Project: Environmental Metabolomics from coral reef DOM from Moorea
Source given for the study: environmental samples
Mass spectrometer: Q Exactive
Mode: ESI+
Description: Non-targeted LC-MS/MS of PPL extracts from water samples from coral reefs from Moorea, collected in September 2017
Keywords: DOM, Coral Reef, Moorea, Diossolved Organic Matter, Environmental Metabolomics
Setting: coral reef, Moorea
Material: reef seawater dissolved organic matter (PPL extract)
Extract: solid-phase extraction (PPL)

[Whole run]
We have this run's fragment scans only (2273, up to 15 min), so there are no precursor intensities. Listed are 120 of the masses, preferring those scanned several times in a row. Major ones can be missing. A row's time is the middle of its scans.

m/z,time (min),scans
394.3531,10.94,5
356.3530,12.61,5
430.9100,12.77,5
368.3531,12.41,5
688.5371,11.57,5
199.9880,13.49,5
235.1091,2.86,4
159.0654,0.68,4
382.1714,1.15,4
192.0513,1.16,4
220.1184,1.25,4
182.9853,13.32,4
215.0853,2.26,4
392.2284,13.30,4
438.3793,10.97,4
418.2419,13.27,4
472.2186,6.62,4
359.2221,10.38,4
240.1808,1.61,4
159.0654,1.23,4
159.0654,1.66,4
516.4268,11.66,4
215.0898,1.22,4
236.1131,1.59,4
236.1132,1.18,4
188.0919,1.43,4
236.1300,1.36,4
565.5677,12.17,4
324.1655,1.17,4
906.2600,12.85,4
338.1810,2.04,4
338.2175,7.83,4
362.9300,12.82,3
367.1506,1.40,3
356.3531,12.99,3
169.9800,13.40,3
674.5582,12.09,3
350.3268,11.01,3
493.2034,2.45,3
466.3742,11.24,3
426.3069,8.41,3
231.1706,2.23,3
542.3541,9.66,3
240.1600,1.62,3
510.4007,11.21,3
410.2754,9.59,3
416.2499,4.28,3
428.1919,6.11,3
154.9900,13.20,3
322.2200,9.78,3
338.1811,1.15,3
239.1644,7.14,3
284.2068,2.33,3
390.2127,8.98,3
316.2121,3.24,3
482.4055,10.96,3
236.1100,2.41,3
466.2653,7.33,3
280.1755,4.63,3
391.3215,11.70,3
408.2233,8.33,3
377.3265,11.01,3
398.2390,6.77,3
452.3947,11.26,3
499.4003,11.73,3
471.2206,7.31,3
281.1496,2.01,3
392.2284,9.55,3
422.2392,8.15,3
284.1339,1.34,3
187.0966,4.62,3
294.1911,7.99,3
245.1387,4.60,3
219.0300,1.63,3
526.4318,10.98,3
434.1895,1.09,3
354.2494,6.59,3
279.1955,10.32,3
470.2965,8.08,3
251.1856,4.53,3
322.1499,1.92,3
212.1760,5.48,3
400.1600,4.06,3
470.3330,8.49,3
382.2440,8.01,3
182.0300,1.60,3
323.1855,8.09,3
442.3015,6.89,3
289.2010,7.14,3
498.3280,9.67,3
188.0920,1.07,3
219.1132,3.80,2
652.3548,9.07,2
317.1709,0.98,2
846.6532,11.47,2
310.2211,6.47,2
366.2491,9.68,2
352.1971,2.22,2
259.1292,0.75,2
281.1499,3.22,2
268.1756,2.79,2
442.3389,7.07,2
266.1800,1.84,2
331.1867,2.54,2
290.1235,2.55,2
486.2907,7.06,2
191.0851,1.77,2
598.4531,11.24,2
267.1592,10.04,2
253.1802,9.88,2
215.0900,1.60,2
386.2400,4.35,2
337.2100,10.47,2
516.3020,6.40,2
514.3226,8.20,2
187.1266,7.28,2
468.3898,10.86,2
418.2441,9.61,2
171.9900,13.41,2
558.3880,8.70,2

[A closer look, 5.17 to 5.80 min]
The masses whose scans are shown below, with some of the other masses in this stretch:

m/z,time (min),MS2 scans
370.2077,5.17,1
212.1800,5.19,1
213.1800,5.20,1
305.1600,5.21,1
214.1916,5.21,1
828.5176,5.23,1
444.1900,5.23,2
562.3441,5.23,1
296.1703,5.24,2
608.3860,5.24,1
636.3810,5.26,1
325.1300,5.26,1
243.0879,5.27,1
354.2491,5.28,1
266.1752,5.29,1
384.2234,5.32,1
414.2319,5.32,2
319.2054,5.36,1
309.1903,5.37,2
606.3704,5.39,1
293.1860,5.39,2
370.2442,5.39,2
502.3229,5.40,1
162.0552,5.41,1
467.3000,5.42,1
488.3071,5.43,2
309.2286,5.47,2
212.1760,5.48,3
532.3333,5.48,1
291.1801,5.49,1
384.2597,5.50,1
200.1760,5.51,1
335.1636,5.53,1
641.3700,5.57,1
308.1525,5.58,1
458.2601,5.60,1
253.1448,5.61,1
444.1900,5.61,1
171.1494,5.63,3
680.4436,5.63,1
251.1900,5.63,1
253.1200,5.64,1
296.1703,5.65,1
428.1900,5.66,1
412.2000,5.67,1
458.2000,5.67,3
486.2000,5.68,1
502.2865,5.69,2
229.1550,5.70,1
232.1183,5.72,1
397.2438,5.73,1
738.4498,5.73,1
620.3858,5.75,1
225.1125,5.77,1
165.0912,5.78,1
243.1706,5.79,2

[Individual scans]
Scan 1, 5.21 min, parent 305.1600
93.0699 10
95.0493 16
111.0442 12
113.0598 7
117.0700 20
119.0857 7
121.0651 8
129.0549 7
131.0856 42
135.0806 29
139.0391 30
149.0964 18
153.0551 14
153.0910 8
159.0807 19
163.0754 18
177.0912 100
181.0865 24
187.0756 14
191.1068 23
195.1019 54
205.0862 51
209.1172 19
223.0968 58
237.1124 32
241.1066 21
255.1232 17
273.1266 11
C14H25O7+; most likely C14H24O7 as [M+H]+. No structure assigned. Confidence 0.99.
Peak assignments: 93.0699: C7H9+; 95.0493: C6H7O+; 111.0442: C6H7O2+ (C8H18O5 lost); 113.0598: C6H9O2+ (C8H16O5 lost); 117.0700: C9H9+; 119.0857: C9H11+; 121.0651: C8H9O+; 129.0549: C6H9O3+ (C8H16O4 lost); 131.0856: C10H11+; 135.0806: C9H11O+; 139.0391: C7H7O3+; 149.0964: C10H13O+; 153.0551: C8H9O3+; 153.0910: C9H13O2+ (C5H12O5 lost); 159.0807: C11H11O+; 163.0754: C10H11O2+; 177.0912: C11H13O2+; 187.0756: C12H11O2+; 191.1068: C12H15O2+; 195.1019: C11H15O3+; 205.0862: C12H13O3+; 209.1172: C12H17O3+; 223.0968: C12H15O4+; 237.1124: C13H17O4+; 241.1066: C12H17O5+; 255.1232: C13H19O5+

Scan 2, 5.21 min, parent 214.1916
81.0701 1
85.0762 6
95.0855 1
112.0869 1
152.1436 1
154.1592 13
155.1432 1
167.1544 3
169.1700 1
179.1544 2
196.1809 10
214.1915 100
The ion is C11H24N3O+. Confidence 0.98.
Peak assignments: 81.0701: C6H9+ (C5H15N3O lost); 85.0762: C4H9N2+ (C7H15NO lost); 95.0855: C7H11+ (C4H13N3O lost); 112.0869: C5H10N3+ (C6H14O lost); 152.1436: C10H18N+ (CH6N2O lost); 154.1592: C10H20N+ (CH4N2O lost); 155.1432: C10H19O+ (CH5N3 lost); 167.1544: C10H19N2+ (CH5NO lost); 169.1700: C10H21N2+ (CH3NO lost); 179.1544: C11H19N2+ (H2O + NH3 lost); 196.1809: C11H22N3+ (H2O lost); 214.1915: C11H24N3O+ (precursor)

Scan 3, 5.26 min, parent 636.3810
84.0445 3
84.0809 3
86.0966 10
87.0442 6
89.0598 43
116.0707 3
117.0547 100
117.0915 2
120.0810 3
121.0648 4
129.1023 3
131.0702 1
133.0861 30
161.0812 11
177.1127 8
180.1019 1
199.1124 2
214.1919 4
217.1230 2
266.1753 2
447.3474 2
C27H58NO15+; most likely C27H54O15 as [M+NH4]+. No structure assigned. Confidence 0.98.
Peak assignments: 87.0442: C4H7O2+; 89.0598: C4H9O2+; 117.0547: C5H9O3+; 121.0648: C8H9O+; 133.0861: C6H13O3+; 161.0812: C7H13O4+; 177.1127: C8H17O4+
Chance of each structure for C27H54O15 [M+NH4]+: 0.25 COC(=O)COCCOCCOCCOCCOCCOCCOCCOCCOCCOCCOCCOCCO; 0.21 O=C(O)CCOCCOCCOCCOCCOCCOCCOCCOCCOCCOCCOCCOCCO; 0.54 something else

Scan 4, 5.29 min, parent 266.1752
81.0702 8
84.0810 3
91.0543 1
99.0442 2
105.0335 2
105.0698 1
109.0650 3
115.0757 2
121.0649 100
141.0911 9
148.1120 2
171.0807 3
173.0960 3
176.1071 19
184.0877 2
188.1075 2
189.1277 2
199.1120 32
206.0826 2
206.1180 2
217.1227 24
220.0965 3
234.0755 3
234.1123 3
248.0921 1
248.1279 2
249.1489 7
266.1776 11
The ion is C15H24NO3+. Confidence 1.00.
Peak assignments: 81.0702: C6H9+ (C9H15NO3 lost); 121.0649: C8H9O+ (C7H15NO2 lost); 141.0911: C8H13O2+ (C7H11NO lost); 176.1071: C11H14NO+ (C4H10O2 lost); 199.1120: C14H15O+; 217.1227: C14H17O2+; 249.1489: C15H21O3+ (NH3 lost); 266.1776: C15H24NO3+ (precursor)

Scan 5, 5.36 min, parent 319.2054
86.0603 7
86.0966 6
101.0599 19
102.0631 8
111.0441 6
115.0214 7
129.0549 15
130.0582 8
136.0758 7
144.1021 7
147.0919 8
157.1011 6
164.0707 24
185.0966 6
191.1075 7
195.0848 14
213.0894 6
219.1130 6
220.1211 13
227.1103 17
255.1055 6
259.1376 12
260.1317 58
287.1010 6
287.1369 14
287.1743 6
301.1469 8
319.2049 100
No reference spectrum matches. No confident formula. Precursor loses C3H9N to 260.1317. Small ions: 157.1011 C12H13+, 144.1021 C7H14NO2+, 129.0549 C6H9O3+, 111.0441 C6H7O2+, 101.0599 C5H9O2+, 86.0966 C5H12N+, 86.0603 C4H8NO+.

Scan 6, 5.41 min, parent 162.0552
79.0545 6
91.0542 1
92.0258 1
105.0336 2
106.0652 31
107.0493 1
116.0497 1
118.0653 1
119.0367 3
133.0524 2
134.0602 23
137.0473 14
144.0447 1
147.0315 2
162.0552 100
The ion is C9H8NO2+. Confidence 1.00.
Peak assignments: 79.0545: C6H7+ (C3HNO2 lost); 105.0336: C7H5O+ (C2H3NO lost); 106.0652: C7H8N+ (C2O2 lost); 134.0602: C8H8NO+ (CO lost); 137.0473: C7H7NO2+•; 162.0552: C9H8NO2+ (precursor)

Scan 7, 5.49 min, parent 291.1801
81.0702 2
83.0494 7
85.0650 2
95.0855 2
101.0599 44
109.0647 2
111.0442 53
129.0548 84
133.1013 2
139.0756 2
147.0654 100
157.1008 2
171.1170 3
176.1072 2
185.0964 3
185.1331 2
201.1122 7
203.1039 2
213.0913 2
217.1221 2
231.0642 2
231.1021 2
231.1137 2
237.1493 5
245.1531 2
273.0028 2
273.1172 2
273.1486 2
C14H27O6+; most likely C14H26O6 as [M+H]+. No structure assigned. Confidence 0.98. Class: Fatty Acyls.
Peak assignments: 83.0494: C5H7O+; 101.0599: C5H9O2+ (C9H18O4 lost); 111.0442: C6H7O2+; 129.0548: C6H9O3+ (C8H18O3 lost); 147.0654: C6H11O4+ (C8H16O2 lost); 201.1122: C10H17O4+ (C4H10O2 lost); 237.1493: C14H21O3+ (3 H2O lost)

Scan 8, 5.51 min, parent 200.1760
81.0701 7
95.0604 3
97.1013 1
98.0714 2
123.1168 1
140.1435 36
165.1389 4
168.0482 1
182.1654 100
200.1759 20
C10H22N3O+; most likely C10H21N3O as [M+H]+. No structure assigned. Confidence 0.95.
Peak assignments: 81.0701: C6H9+ (C4H13N3O lost); 140.1435: C9H18N+ (CH4N2O lost); 165.1389: C10H17N2+ (H2O + NH3 lost); 182.1654: C10H20N3+ (H2O lost); 200.1759: C10H22N3O+ (precursor)

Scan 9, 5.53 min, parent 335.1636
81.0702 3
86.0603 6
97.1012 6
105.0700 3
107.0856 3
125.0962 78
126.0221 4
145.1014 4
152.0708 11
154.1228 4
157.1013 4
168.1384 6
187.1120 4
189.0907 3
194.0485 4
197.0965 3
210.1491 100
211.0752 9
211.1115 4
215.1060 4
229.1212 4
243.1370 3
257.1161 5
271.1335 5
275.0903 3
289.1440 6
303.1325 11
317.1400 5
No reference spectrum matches. No confident formula. Small ions: 168.1384 C10H18NO+, 125.0962 C8H13O+, 97.1012 C7H13+, 86.0603 C4H8NO+.

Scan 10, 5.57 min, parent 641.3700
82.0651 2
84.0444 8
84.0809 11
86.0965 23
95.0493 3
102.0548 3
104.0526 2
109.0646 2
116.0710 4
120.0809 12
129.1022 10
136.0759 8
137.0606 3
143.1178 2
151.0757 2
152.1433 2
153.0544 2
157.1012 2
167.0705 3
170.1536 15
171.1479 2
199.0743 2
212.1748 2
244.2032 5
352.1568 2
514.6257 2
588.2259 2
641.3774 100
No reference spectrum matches. No confident formula. Small ions: 167.0705 C9H11O3+, 157.1012 C12H13+, 153.0544 C8H9O3+, 152.1433 C10H18N+, 151.0757 C9H11O2+, 143.1178 C7H15N2O+, 136.0759 C8H10NO+, 129.1022 C6H13N2O+, 120.0809 C8H10N+, 116.0710 C5H10NO2+, 109.0646 C7H9O+, 102.0548 C4H8NO2+, 95.0493 C6H7O+, 86.0965 C5H12N+, 84.0809 C5H10N+, 84.0444 C4H6NO+, 82.0651 C5H8N+.

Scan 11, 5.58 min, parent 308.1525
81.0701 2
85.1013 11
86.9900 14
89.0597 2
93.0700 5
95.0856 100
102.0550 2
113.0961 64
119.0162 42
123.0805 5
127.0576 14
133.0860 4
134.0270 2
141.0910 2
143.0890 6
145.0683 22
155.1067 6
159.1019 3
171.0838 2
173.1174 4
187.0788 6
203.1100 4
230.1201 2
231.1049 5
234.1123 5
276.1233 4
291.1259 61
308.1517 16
Tentative composition C13H26NO5S+. Confidence 0.71.
Peak assignments: 85.1013: C6H13+; 86.9900: C3H3OS+; 93.0700: C7H9+; 95.0856: C7H11+; 113.0961: C7H13O+ (C6H13NO4S lost); 119.0162: C4H7O2S+ (C9H19NO3 lost); 123.0805: C8H11O+; 127.0576: C7H11S+ (C6H15NO5 lost); 133.0860: C6H13O3+ (C7H13NO2S lost); 143.0890: C8H15S+ (C5H11NO5 lost); 145.0683: C7H13OS+ (C6H13NO4 lost); 155.1067: C9H15O2+ (C4H11NO3S lost); 187.0788: C9H15O2S+ (C4H11NO3 lost); 231.1049: C11H19O3S+ (C2H7NO2 lost); 291.1259: C13H23O5S+ (NH3 lost); 308.1517: C13H26NO5S+ (precursor)

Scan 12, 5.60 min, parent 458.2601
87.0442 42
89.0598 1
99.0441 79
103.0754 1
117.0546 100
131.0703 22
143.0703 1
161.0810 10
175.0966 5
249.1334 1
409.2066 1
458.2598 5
C19H40NO11+; most likely C19H36O11 as [M+NH4]+. No structure assigned. Confidence 0.97.
Peak assignments: 87.0442: C4H7O2+; 99.0441: C5H7O2+; 117.0546: C5H9O3+; 131.0703: C6H11O3+; 161.0810: C7H13O4+; 175.0966: C8H15O4+; 458.2598: C19H40NO11+ (precursor)
Chance of each structure for C19H36O11 [M+NH4]+: 0.22 COC(=O)CCOCCOCCOCCOCCOCCOCCOCCC(=O)O; 0.14 COC(=O)CCOCCOCCOCCOCCOCCOCCOCC(=O)OC; 0.64 something else

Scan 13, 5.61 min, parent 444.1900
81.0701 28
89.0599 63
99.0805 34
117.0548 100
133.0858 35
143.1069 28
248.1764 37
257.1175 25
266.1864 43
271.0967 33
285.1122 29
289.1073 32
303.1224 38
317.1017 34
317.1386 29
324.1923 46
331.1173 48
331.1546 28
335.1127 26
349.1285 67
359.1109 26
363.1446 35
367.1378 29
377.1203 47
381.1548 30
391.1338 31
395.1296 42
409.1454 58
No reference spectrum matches. Candidate ion formulas, none certain: C19H31N3O7P+ 0.24. Small ions: 143.1069 C8H15O2+, 133.0858 C6H13O3+, 117.0548 C5H9O3+, 99.0805 C6H11O+, 89.0599 C4H9O2+, 81.0701 C6H9+.

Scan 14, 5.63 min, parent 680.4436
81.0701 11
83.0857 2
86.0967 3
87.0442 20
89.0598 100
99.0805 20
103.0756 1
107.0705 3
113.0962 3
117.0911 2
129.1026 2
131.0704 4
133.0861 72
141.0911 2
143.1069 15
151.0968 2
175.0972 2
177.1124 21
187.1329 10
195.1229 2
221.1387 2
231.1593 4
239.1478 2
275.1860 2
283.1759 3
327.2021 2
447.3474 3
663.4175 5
C30H66NO15+; most likely C30H62O15 as [M+NH4]+. No structure assigned. Confidence 0.98.
Peak assignments: 81.0701: C6H9+; 87.0442: C4H7O2+; 89.0598: C4H9O2+; 99.0805: C6H11O+; 131.0704: C6H11O3+; 133.0861: C6H13O3+; 143.1069: C8H15O2+; 177.1124: C8H17O4+; 187.1329: C10H19O3+; 663.4175: C30H63O15+ (NH3 lost)
Chance of each structure for C30H62O15 [M+NH4]+: 0.10 CCC(COCCOCCOCCOCCO)(COCCOCCOCCOCCO)COCCOCCOCCOCCO (in silico); 0.04 OCCOCCOCCOCCOCCOCCOCCCCOCCOCCOCCOCCOCCOCCOCCO; 0.86 something else

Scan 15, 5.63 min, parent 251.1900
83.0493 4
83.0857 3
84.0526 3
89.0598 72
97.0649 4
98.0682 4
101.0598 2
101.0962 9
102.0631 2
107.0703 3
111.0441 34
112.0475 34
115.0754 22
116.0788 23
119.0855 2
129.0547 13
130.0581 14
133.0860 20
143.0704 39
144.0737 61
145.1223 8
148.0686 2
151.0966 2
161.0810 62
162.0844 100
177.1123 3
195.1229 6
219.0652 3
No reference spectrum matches. No confident formula. Small ions: 101.0962 C6H13O+.

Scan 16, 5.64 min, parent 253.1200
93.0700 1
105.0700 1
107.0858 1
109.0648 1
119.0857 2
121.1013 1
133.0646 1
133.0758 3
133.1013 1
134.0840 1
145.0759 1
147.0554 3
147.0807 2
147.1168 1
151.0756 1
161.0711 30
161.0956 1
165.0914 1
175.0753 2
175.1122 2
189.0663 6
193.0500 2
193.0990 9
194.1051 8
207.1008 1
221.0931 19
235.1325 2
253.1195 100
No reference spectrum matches. No confident formula. Precursor loses CH4O to 221.0931, C2H4O2 to 193.0990. Small ions: 133.0758 C8H9N2+, 119.0857 C9H11+.

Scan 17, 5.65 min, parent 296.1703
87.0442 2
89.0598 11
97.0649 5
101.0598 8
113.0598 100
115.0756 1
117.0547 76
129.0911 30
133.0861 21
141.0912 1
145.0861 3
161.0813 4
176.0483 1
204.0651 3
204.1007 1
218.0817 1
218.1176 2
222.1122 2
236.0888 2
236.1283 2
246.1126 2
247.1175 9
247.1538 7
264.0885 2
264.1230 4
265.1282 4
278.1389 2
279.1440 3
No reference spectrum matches. Candidate ion formulas, none certain: C12H26NO7+ 0.76. If right, neutral C12H22O7, [M+NH4]+. If C12H26NO7+: peaks explained: 247.1175 C11H19O6+, 161.0813 C7H13O4+, 133.0861 C6H13O3+, 129.0911 C7H13O2+, 117.0547 C5H9O3+, 113.0598 C6H9O2+, 101.0598 C5H9O2+, 97.0649 C6H9O+, 89.0598 C4H9O2+.

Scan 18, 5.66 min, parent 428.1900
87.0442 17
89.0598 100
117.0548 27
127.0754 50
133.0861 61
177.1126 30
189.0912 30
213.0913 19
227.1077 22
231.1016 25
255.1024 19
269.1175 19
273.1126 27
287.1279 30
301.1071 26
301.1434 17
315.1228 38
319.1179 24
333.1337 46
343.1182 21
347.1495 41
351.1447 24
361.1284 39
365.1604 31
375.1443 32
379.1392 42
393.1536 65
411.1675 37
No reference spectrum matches. No confident formula. Precursor loses H2O + NH3 to 393.1536. Small ions: 133.0861 C6H13O3+, 127.0754 C7H11O2+, 117.0548 C5H9O3+, 89.0598 C4H9O2+, 87.0442 C4H7O2+.

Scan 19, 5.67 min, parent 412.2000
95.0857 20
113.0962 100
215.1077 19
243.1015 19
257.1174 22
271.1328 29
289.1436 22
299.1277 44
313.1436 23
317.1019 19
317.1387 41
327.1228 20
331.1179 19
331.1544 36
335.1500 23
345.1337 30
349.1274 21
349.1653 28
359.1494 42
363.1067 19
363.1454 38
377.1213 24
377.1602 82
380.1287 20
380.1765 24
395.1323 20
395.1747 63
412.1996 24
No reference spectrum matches. No confident formula. Small ions: 113.0962 C7H13O+, 95.0857 C7H11+.

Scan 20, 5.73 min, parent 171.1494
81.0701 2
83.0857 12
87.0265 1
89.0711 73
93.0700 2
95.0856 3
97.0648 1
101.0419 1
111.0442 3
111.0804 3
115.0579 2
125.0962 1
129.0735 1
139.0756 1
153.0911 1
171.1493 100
C9H19N2O+; most likely C9H18N2O as [M+H]+. No structure assigned. Confidence 0.89.
Peak assignments: 83.0857: C6H11+ (C3H8N2O lost); 89.0711: C3H9N2O+ (C6H10 lost); 111.0804: C7H11O+ (C2H8N2 lost); 171.1493: C9H19N2O+ (precursor)
Chance of each structure for C9H18N2O [M+H]+: 0.14 3-Cyclohexyl-1,1-dimethylurea, CN(C)C(=O)NC1CCCCC1; 0.05 1-Cyclohexyl-3-ethylurea, CCNC(=O)NC1CCCCC1; 0.81 something else

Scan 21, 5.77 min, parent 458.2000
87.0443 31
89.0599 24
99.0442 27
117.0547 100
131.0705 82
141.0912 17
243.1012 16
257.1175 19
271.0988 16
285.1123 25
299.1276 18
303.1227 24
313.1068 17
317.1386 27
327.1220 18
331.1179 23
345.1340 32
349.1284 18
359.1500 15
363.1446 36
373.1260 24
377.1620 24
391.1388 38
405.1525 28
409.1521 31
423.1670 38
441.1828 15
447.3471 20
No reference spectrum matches. No confident formula. Small ions: 141.0912 C8H13O2+, 131.0705 C6H11O3+, 117.0547 C5H9O3+, 99.0442 C5H7O2+, 89.0599 C4H9O2+, 87.0443 C4H7O2+.

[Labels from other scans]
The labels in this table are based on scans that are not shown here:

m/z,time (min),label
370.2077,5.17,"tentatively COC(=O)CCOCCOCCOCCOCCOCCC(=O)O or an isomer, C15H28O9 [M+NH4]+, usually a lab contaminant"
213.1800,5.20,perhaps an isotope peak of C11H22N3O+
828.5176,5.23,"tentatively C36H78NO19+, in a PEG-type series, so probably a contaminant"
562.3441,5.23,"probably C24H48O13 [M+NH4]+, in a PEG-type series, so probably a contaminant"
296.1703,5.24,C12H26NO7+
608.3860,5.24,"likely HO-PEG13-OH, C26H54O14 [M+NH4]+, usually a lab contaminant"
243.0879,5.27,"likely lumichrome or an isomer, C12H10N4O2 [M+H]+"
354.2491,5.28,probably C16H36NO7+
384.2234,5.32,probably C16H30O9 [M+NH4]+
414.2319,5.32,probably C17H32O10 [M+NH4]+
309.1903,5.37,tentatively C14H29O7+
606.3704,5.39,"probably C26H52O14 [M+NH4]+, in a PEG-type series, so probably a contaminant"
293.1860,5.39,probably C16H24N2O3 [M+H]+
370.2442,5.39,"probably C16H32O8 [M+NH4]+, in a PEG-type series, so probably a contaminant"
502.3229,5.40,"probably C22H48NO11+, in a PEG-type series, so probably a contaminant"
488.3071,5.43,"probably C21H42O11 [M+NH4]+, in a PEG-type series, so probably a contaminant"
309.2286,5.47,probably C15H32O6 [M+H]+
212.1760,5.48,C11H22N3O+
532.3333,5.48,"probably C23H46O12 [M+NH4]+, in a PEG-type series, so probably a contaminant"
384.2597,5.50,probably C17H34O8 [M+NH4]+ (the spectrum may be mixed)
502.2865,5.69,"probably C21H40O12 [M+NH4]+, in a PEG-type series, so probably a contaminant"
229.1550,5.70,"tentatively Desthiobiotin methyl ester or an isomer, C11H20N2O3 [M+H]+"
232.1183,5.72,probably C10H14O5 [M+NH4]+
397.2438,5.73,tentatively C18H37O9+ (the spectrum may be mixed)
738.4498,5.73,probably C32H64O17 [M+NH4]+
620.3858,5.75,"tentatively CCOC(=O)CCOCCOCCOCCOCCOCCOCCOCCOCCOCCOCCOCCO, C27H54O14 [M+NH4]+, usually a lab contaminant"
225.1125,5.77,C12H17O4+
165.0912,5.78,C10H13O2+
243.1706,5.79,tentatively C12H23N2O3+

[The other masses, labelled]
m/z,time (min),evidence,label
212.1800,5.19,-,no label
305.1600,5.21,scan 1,probably C14H24O7 [M+H]+
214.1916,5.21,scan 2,C11H24N3O+
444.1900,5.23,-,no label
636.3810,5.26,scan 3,"probably C27H54O15 [M+NH4]+, in a PEG-type series, so probably a contaminant"
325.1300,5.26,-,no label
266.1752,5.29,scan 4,C15H24NO3+
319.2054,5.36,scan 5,no label
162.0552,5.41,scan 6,C9H8NO2+
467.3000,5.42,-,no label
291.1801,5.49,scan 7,probably C14H26O6 [M+H]+
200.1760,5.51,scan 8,probably C10H21N3O [M+H]+
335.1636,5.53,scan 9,no label
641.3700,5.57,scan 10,no label
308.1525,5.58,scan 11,tentatively C13H26NO5S+
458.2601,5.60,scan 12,"probably C19H36O11 [M+NH4]+, in a PEG-type series, so probably a contaminant"
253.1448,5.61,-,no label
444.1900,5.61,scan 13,no label
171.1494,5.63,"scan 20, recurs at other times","probably C9H18N2O [M+H]+ (perhaps background, or a peak's tail)"
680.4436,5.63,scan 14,"probably C30H62O15 [M+NH4]+, in a PEG-type series, so probably a contaminant"
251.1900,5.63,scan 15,no label
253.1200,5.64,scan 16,no label
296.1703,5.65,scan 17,no label
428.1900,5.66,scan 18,no label
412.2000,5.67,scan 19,no label
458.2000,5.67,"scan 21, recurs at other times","no label (perhaps background, or a peak's tail)"
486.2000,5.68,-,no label